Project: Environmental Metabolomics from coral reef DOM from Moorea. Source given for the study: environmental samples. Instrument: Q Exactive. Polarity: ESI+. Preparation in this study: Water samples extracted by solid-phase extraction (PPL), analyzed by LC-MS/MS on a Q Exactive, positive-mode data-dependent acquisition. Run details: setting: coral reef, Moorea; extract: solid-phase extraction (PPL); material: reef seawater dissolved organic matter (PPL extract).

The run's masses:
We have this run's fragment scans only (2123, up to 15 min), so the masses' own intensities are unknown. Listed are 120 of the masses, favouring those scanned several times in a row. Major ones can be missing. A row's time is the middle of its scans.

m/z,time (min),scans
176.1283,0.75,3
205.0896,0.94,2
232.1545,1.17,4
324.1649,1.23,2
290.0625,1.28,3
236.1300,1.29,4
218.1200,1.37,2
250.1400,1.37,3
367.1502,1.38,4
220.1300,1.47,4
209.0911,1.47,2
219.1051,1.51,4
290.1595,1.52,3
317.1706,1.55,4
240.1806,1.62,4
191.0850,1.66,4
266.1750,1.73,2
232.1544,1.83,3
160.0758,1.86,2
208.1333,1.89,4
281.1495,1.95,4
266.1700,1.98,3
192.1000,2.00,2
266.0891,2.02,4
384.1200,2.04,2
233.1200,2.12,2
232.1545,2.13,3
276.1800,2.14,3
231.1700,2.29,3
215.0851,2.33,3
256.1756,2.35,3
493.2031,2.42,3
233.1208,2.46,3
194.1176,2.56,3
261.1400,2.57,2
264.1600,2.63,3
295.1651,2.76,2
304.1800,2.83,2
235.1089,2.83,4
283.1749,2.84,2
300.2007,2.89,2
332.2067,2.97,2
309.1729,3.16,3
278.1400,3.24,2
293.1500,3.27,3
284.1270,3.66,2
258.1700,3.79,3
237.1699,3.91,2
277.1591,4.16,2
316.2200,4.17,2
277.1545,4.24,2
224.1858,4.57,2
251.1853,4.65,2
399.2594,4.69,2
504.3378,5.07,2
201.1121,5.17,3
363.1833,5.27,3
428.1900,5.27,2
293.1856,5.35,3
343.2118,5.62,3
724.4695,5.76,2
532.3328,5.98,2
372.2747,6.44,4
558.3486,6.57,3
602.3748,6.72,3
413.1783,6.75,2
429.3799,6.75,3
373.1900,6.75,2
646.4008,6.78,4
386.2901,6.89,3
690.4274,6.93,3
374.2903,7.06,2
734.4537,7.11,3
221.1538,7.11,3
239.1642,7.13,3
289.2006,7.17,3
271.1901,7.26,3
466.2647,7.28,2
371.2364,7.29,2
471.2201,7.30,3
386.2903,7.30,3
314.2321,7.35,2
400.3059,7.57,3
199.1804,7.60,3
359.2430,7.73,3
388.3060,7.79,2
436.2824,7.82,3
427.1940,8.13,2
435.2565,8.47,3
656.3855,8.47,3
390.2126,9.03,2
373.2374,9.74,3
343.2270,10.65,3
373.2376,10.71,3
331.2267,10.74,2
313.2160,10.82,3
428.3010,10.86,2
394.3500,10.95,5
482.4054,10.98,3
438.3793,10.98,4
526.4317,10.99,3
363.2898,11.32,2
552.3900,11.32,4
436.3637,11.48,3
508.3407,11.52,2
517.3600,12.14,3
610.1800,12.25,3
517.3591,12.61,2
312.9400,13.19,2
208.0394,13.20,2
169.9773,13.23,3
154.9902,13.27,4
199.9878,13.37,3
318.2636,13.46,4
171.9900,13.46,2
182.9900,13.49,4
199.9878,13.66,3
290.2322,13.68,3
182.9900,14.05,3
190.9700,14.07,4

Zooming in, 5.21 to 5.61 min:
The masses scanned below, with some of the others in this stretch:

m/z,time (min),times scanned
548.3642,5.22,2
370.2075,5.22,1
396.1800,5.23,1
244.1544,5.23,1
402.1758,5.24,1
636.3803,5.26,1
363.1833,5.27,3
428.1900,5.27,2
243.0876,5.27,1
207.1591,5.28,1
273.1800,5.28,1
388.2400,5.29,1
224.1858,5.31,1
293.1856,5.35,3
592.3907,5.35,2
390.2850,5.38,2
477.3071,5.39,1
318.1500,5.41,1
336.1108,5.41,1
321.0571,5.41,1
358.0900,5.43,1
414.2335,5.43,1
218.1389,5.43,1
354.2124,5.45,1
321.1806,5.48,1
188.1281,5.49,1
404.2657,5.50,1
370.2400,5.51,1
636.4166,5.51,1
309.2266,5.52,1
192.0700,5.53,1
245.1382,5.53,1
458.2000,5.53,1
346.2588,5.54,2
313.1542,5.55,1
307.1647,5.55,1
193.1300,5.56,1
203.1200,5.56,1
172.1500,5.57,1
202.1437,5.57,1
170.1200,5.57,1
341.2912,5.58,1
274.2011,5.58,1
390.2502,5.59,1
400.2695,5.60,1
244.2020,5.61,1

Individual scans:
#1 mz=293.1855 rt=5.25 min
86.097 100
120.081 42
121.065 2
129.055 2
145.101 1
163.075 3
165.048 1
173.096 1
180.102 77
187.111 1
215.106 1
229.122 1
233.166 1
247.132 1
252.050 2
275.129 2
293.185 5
Likely COC(=O)C(Cc1ccccc1)NC(=O)C(N)CC(C)C or a close isomer (C16H24N2O3, [M+H]+). Class: Carboxylic acids and derivatives.
Assigned peaks: 293.185 C16H25N2O3+ precursor; 180.102 C10H14NO2+ (loss of C6H11NO); 120.081 C8H10N+ (loss of C8H15NO3); 86.097 C5H12N+

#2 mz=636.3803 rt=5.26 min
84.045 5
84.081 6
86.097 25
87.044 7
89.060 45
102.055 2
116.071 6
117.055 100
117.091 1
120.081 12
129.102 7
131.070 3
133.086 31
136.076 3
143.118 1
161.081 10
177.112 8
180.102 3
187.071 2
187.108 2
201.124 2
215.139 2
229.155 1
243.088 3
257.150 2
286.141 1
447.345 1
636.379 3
Ion formula C27H58NO15+; adduct and structure open. Class: Carboxylic acids and derivatives.
Assigned peaks: 636.379 C27H58NO15+ precursor; 177.112 C8H17O4+; 161.081 C7H13O4+; 133.086 C6H13O3+; 117.055 C5H9O3+; 89.060 C4H9O2+; 87.044 C4H7O2+

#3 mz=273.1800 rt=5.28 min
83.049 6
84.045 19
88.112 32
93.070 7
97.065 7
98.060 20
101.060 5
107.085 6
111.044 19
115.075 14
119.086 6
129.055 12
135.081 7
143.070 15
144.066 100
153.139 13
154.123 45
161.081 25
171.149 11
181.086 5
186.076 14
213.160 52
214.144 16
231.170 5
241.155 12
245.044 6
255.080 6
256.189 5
Ion C13H25N2O4+, likely [M+H]+ of C13H24N2O4; structure open.
Assigned peaks: 241.155 C12H21N2O3+ (loss of CH4O); 231.170 C11H23N2O3+ (loss of C2H2O); 214.144 C11H20NO3+ (loss of C2H5NO); 213.160 C11H21N2O2+ (loss of C2H4O2); 186.076 C8H12NO4+ (loss of C5H13N); 181.086 C10H13O3+; 171.149 C9H19N2O+ (loss of C4H6O3); 161.081 C7H13O4+ (loss of C6H12N2); 154.123 C9H16NO+ (loss of C4H9NO3); 153.139 C9H17N2+ (loss of C4H8O4); 144.066 C6H10NO3+ (loss of C7H15NO); 143.070 C7H11O3+ (loss of C6H14N2O); 135.081 C9H11O+; 129.055 C6H9O3+ (loss of C7H16N2O); 119.086 C9H11+; 115.075 C6H11O2+ (loss of C7H14N2O2); 111.044 C6H7O2+ (loss of C7H18N2O2); 107.085 C8H11+ (loss of C5H14N2O4); 101.060 C5H9O2+ (loss of C8H16N2O2); 98.060 C5H8NO+ (loss of C8H17NO3); 97.065 C6H9O+ (loss of C7H16N2O3); 93.070 C7H9+ (loss of C6H16N2O4); 88.112 C5H14N+ (loss of C8H11NO4); 84.045 C4H6NO+ (loss of C9H19NO3); 83.049 C5H7O+ (loss of C8H18N2O3)

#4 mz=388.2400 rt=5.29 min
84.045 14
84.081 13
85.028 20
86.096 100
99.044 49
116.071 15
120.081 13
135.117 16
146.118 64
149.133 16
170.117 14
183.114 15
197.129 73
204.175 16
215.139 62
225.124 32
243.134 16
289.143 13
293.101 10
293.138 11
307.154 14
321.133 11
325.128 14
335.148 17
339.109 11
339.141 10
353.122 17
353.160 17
Small ions: 170.117 C9H16NO2+, 149.133 C11H17+, 146.118 C7H16NO2+, 135.117 C10H15+, 120.081 C8H10N+, 116.071 C5H10NO2+, 99.044 C5H7O2+, 86.096 C5H12N+, 85.028 C4H5O2+, 84.081 C5H10N+, 84.045 C4H6NO+. Possible markers: 86.096 (leucine or isoleucine immonium). Formula: undetermined. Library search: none.

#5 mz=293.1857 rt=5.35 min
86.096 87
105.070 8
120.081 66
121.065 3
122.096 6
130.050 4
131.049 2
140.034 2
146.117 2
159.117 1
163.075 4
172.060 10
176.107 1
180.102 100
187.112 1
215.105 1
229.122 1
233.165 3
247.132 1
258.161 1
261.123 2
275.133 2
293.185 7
[M+H]+ of C16H24N2O3; a weak lead is COC(=O)C(Cc1ccccc1)NC(=O)C(N)CC(C)C or something close to it.
Candidates for C16H24N2O3 [M+H]+, with the chance of each: 0.27 COC(=O)C(Cc1ccccc1)NC(=O)C(N)CC(C)C; 0.73 not listed
Assigned peaks: 293.185 C16H25N2O3+ precursor; 180.102 C10H14NO2+ (loss of C6H11NO); 163.075 C10H11O2+ (loss of C6H14N2O); 122.096 C8H12N+ (loss of C8H13NO3); 120.081 C8H10N+ (loss of C8H15NO3); 105.070 C8H9+ (loss of C8H16N2O3); 86.096 C5H12N+

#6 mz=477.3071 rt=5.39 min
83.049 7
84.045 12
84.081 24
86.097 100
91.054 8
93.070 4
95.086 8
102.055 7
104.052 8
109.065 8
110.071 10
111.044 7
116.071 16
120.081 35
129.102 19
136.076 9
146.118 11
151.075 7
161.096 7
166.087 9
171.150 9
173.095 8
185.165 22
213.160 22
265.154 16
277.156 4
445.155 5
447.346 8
Ion C25H41N4O5+, likely [M+H]+ of C25H40N4O5; structure open.
Candidates for C25H40N4O5 [M+H]+, with the chance of each: 0.11 CC(C)CC(N)C(=O)NC(C(=O)NC(C(=O)NC(Cc1ccccc1)C(=O)O)C(C)C)C(C)C (in silico); 0.89 not listed
Assigned peaks: 265.154 C14H21N2O3+; 213.160 C11H21N2O2+; 185.165 C10H21N2O+; 173.095 C12H13O+; 171.150 C9H19N2O+; 166.087 C9H12NO2+; 161.096 C11H13O+; 151.075 C9H11O2+; 146.118 C7H16NO2+; 136.076 C8H10NO+; 129.102 C6H13N2O+; 120.081 C8H10N+; 116.071 C5H10NO2+; 111.044 C6H7O2+; 110.071 C5H8N3+; 109.065 C7H9O+; 102.055 C4H8NO2+; 95.086 C7H11+; 93.070 C7H9+; 91.054 C7H7+; 86.097 C5H12N+; 84.081 C5H10N+; 84.045 C4H6NO+; 83.049 C5H7O+

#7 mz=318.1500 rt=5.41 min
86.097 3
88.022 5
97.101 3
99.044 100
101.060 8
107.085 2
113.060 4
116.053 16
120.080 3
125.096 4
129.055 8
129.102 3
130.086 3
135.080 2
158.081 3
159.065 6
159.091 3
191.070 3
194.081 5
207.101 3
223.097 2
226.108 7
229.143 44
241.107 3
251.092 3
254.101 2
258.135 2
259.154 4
Small ions: 159.065 C7H11O4+, 129.055 C6H9O3+, 101.060 C5H9O2+, 99.044 C5H7O2+. Formula: undetermined. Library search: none.

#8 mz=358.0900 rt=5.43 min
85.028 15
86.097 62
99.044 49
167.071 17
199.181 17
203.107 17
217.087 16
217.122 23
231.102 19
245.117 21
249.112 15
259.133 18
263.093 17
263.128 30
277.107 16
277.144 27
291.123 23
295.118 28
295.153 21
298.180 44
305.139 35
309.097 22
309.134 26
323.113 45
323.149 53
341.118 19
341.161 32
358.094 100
Small ions: 167.071 C9H11O3+, 99.044 C5H7O2+, 86.097 C5H12N+, 85.028 C4H5O2+. Possible markers: 86.097 (leucine or isoleucine immonium). Formula: undetermined. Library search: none.

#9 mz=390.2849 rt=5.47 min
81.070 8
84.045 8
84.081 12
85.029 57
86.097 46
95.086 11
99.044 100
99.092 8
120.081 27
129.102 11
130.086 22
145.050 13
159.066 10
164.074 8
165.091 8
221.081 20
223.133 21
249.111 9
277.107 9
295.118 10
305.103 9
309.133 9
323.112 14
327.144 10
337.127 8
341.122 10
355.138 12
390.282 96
Tentative formulas, best first: C20H40NO6+, score 0.58. Assuming C20H40NO6+: fragment formulas: 165.091 C10H13O2+, 159.066 C7H11O4+, 145.050 C6H9O4+, 99.044 C5H7O2+, 95.086 C7H11+, 85.029 C4H5O2+, 81.070 C6H9+. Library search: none.

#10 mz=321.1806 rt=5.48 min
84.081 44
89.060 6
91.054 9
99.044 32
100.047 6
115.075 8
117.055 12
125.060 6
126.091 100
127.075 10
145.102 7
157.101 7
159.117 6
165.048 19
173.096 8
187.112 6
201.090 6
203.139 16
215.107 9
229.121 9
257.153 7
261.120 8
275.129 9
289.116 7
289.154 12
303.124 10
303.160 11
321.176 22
Ion C17H25N2O4+, likely [M+H]+ of C17H24N2O4; structure open.
Assigned peaks: 289.154 C16H21N2O3+ (loss of CH4O); 275.129 C16H19O4+ (loss of CH6N2); 215.107 C14H15O2+ (loss of C3H10N2O2); 203.139 C9H19N2O3+ (loss of C8H6O); 201.090 C13H13O2+ (loss of C4H12N2O2); 187.112 C13H15O+ (loss of C4H10N2O3); 173.096 C12H13O+ (loss of C5H12N2O3); 159.117 C12H15+ (loss of C5H10N2O4); 157.101 C12H13+ (loss of C5H12N2O4); 145.102 C11H13+ (loss of C6H12N2O4); 127.075 C7H11O2+ (loss of C10H14N2O2); 126.091 C7H12NO+ (loss of C10H13NO3); 125.060 C7H9O2+ (loss of C10H16N2O2); 117.055 C5H9O3+; 115.075 C6H11O2+; 99.044 C5H7O2+; 91.054 C7H7+; 84.081 C5H10N+

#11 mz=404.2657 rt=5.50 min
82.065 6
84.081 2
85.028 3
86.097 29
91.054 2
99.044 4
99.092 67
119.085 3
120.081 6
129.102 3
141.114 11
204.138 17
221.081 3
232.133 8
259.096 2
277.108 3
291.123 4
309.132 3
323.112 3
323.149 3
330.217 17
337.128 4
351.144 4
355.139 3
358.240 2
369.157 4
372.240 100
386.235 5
Best ion formula, uncertain: C21H34N5O3+.
Assigned peaks: 372.240 C20H30N5O2+ (loss of CH4O); 330.217 C19H28N3O2+ (loss of C2H6N2O); 232.133 C14H18NO2+ (loss of C7H16N4O); 204.138 C13H18NO+; 141.114 C6H13N4+; 120.081 C8H10N+; 99.092 C5H11N2+; 86.097 C5H12N+; 82.065 C5H8N+

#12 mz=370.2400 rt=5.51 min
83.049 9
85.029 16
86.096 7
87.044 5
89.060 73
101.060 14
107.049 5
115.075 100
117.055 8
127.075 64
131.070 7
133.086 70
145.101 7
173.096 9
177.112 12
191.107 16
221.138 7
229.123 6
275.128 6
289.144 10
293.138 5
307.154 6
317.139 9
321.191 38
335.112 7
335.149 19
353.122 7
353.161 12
Small ions: 145.101 C11H13+, 133.086 C6H13O3+, 131.070 C6H11O3+, 127.075 C7H11O2+, 117.055 C5H9O3+, 115.075 C6H11O2+, 107.049 C7H7O+, 101.060 C5H9O2+, 89.060 C4H9O2+, 87.044 C4H7O2+, 86.096 C5H12N+, 85.029 C4H5O2+, 83.049 C5H7O+. Possible markers: 133.086 (polyethylene glycol unit), 89.060 (polyethylene glycol unit). Formula: undetermined. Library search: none.

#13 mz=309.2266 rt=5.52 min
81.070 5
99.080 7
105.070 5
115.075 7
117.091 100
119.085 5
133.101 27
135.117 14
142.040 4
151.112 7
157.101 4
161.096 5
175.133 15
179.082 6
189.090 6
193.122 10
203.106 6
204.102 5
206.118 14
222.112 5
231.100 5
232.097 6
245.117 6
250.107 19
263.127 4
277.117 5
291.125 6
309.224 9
Ion C15H33O6+, likely [M+H]+ of C15H32O6; structure open. This scan alone may not settle the call.
Assigned peaks: 309.224 C15H33O6+ precursor; 193.122 C12H17O2+; 175.133 C9H19O3+ (loss of C6H14O3); 161.096 C11H13O+; 157.101 C12H13+; 151.112 C10H15O+; 135.117 C10H15+; 133.101 C10H13+; 119.085 C9H11+; 117.091 C6H13O2+ (loss of C9H20O4); 115.075 C6H11O2+; 105.070 C8H9+; 99.080 C6H11O+; 81.070 C6H9+

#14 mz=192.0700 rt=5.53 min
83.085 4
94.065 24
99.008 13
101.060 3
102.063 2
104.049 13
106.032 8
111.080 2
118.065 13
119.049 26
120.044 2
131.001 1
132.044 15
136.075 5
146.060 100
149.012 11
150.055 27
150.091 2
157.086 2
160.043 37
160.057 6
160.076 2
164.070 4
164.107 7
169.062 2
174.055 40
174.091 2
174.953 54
Precursor loses CH4O to 160.043. Small ions: 118.065 C8H8N+. Formula: undetermined. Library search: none.

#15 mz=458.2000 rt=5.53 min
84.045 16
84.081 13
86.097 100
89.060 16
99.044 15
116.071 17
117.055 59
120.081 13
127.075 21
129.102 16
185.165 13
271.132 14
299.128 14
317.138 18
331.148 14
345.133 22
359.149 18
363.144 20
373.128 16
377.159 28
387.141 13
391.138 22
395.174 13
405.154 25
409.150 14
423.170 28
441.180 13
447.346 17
Best ion formula, uncertain: C21H32NO10+. This scan alone may not settle the call.
Assigned peaks: 409.150 C20H25O9+; 405.154 C21H25O8+ (loss of 2 H2O + NH3); 391.138 C20H23O8+; 377.159 C20H25O7+; 373.128 C20H21O7+; 363.144 C19H23O7+; 359.149 C20H23O6+; 345.133 C19H21O6+; 317.138 C18H21O5+; 299.128 C18H19O4+; 127.075 C7H11O2+; 117.055 C5H9O3+; 99.044 C5H7O2+; 89.060 C4H9O2+

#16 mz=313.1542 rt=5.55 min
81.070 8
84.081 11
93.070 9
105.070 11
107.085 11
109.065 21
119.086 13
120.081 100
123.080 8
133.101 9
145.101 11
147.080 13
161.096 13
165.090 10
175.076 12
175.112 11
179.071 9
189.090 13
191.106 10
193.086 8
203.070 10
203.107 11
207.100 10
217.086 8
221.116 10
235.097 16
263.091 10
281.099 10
Small ions: 145.101 C11H13+, 133.101 C10H13+, 123.080 C8H11O+, 120.081 C8H10N+, 119.086 C9H11+, 109.065 C7H9O+, 107.085 C8H11+, 105.070 C8H9+, 93.070 C7H9+, 84.081 C5H10N+, 81.070 C6H9+. Possible markers: 120.081 (phenylalanine immonium). Tentative formulas, best first: C18H21N2O3+, score 0.43. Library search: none.

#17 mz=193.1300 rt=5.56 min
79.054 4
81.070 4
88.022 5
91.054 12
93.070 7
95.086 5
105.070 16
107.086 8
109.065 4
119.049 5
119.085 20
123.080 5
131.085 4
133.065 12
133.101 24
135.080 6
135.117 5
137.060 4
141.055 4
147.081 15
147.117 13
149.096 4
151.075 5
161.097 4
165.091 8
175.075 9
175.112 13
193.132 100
Small ions: 95.086 C7H11+, 81.070 C6H9+. Formula: undetermined. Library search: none.

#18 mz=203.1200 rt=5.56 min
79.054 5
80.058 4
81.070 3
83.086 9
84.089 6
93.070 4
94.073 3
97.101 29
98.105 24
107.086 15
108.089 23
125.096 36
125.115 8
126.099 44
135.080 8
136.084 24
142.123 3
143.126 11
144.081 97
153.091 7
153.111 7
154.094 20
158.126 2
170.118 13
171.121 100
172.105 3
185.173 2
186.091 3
Small ions: 125.096 C8H13O+, 97.101 C7H13+, 83.086 C6H11+. Formula: undetermined. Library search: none.

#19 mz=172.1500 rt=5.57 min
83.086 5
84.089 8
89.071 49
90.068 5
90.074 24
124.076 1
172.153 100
Formula: undetermined. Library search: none.

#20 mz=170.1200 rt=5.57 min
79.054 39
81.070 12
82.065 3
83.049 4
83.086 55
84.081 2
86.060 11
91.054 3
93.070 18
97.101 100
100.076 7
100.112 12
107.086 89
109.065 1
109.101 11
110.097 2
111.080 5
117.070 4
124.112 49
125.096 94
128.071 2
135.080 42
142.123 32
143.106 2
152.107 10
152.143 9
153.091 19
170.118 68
Ion C9H16NO2+, likely [M+H]+ of C9H15NO2; structure open.
Assigned peaks: 170.118 C9H16NO2+ precursor; 153.091 C9H13O2+ (loss of NH3); 152.107 C9H14NO+ (loss of H2O); 142.123 C8H16NO+ (loss of CO); 135.080 C9H11O+ (loss of H2O + NH3); 125.096 C8H13O+ (loss of CH3NO); 124.112 C8H14N+ (loss of CH2O2); 111.080 C7H11O+ (loss of C2H5NO); 109.101 C8H13+ (loss of CH3NO2); 107.086 C8H11+ (loss of CH5NO2); 100.112 C6H14N+ (loss of C3H2O2); 100.076 C5H10NO+ (loss of C4H6O); 97.101 C7H13+ (loss of C2H3NO2); 93.070 C7H9+ (loss of C2H7NO2); 86.060 C4H8NO+ (loss of C5H8O); 83.086 C6H11+ (loss of C3H5NO2); 81.070 C6H9+ (loss of C3H7NO2); 79.054 C6H7+ (loss of C3H9NO2)

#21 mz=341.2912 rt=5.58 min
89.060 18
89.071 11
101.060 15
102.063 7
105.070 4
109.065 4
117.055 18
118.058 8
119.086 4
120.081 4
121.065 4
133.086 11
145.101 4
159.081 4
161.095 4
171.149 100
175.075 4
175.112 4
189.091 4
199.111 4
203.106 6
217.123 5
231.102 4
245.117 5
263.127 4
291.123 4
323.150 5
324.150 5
Best ion formula, uncertain: C18H37N4O2+.
Assigned peaks: 171.149 C9H19N2O+ (loss of C9H18N2O); 119.086 C9H11+; 101.060 C5H9O2+; 89.071 C3H9N2O+

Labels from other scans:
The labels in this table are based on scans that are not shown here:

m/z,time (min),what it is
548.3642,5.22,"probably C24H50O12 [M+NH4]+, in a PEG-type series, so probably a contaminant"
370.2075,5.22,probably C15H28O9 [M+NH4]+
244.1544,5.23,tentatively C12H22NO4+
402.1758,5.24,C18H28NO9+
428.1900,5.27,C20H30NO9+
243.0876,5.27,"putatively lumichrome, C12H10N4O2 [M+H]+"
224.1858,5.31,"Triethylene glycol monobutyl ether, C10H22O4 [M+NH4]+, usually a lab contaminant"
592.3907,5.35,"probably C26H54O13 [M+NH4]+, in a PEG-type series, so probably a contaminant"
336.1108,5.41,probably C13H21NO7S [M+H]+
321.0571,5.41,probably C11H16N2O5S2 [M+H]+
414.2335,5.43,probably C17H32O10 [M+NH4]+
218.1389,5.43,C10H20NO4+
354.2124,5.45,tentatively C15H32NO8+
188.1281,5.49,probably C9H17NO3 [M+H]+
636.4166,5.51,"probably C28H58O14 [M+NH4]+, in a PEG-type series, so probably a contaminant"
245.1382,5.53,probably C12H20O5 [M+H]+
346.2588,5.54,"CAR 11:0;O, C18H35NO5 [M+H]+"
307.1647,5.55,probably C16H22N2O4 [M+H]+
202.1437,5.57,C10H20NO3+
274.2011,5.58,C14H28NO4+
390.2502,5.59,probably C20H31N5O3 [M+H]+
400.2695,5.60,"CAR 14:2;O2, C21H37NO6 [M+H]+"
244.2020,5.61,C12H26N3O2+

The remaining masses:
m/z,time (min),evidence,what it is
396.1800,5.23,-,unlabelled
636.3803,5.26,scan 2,"C27H58NO15+, in a PEG-type series, so probably a contaminant"
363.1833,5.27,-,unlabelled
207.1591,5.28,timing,"probably [M+H]+ of the molecule that gives 224.1858 (Triethylene glycol monobutyl ether), usually a lab contaminant"
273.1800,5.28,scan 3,probably C13H24N2O4 [M+H]+
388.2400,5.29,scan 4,unlabelled
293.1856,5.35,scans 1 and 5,"likely COC(=O)C(Cc1ccccc1)NC(=O)C(N)CC(C)C or an isomer, C16H24N2O3 [M+H]+"
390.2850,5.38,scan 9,unlabelled
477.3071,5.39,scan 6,probably C25H40N4O5 [M+H]+
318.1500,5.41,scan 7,unlabelled
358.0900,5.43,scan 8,unlabelled
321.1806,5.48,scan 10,probably C17H24N2O4 [M+H]+
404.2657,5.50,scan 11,tentatively C21H34N5O3+
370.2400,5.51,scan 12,unlabelled
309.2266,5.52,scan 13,probably C15H32O6 [M+H]+
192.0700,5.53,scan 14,unlabelled
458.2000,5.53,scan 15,tentatively C21H32NO10+
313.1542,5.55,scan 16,unlabelled
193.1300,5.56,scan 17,unlabelled
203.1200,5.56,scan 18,unlabelled
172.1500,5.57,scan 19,unlabelled
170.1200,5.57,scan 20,probably C9H15NO2 [M+H]+
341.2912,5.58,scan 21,tentatively C18H37N4O2+

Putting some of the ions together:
- At 5.31 min, 2 masses probably come from one molecule, Triethylene glycol monobutyl ether (C10H22O4), usually a lab contaminant: 224.1858 [M+NH4]+ and 207.1591 [M+H]+.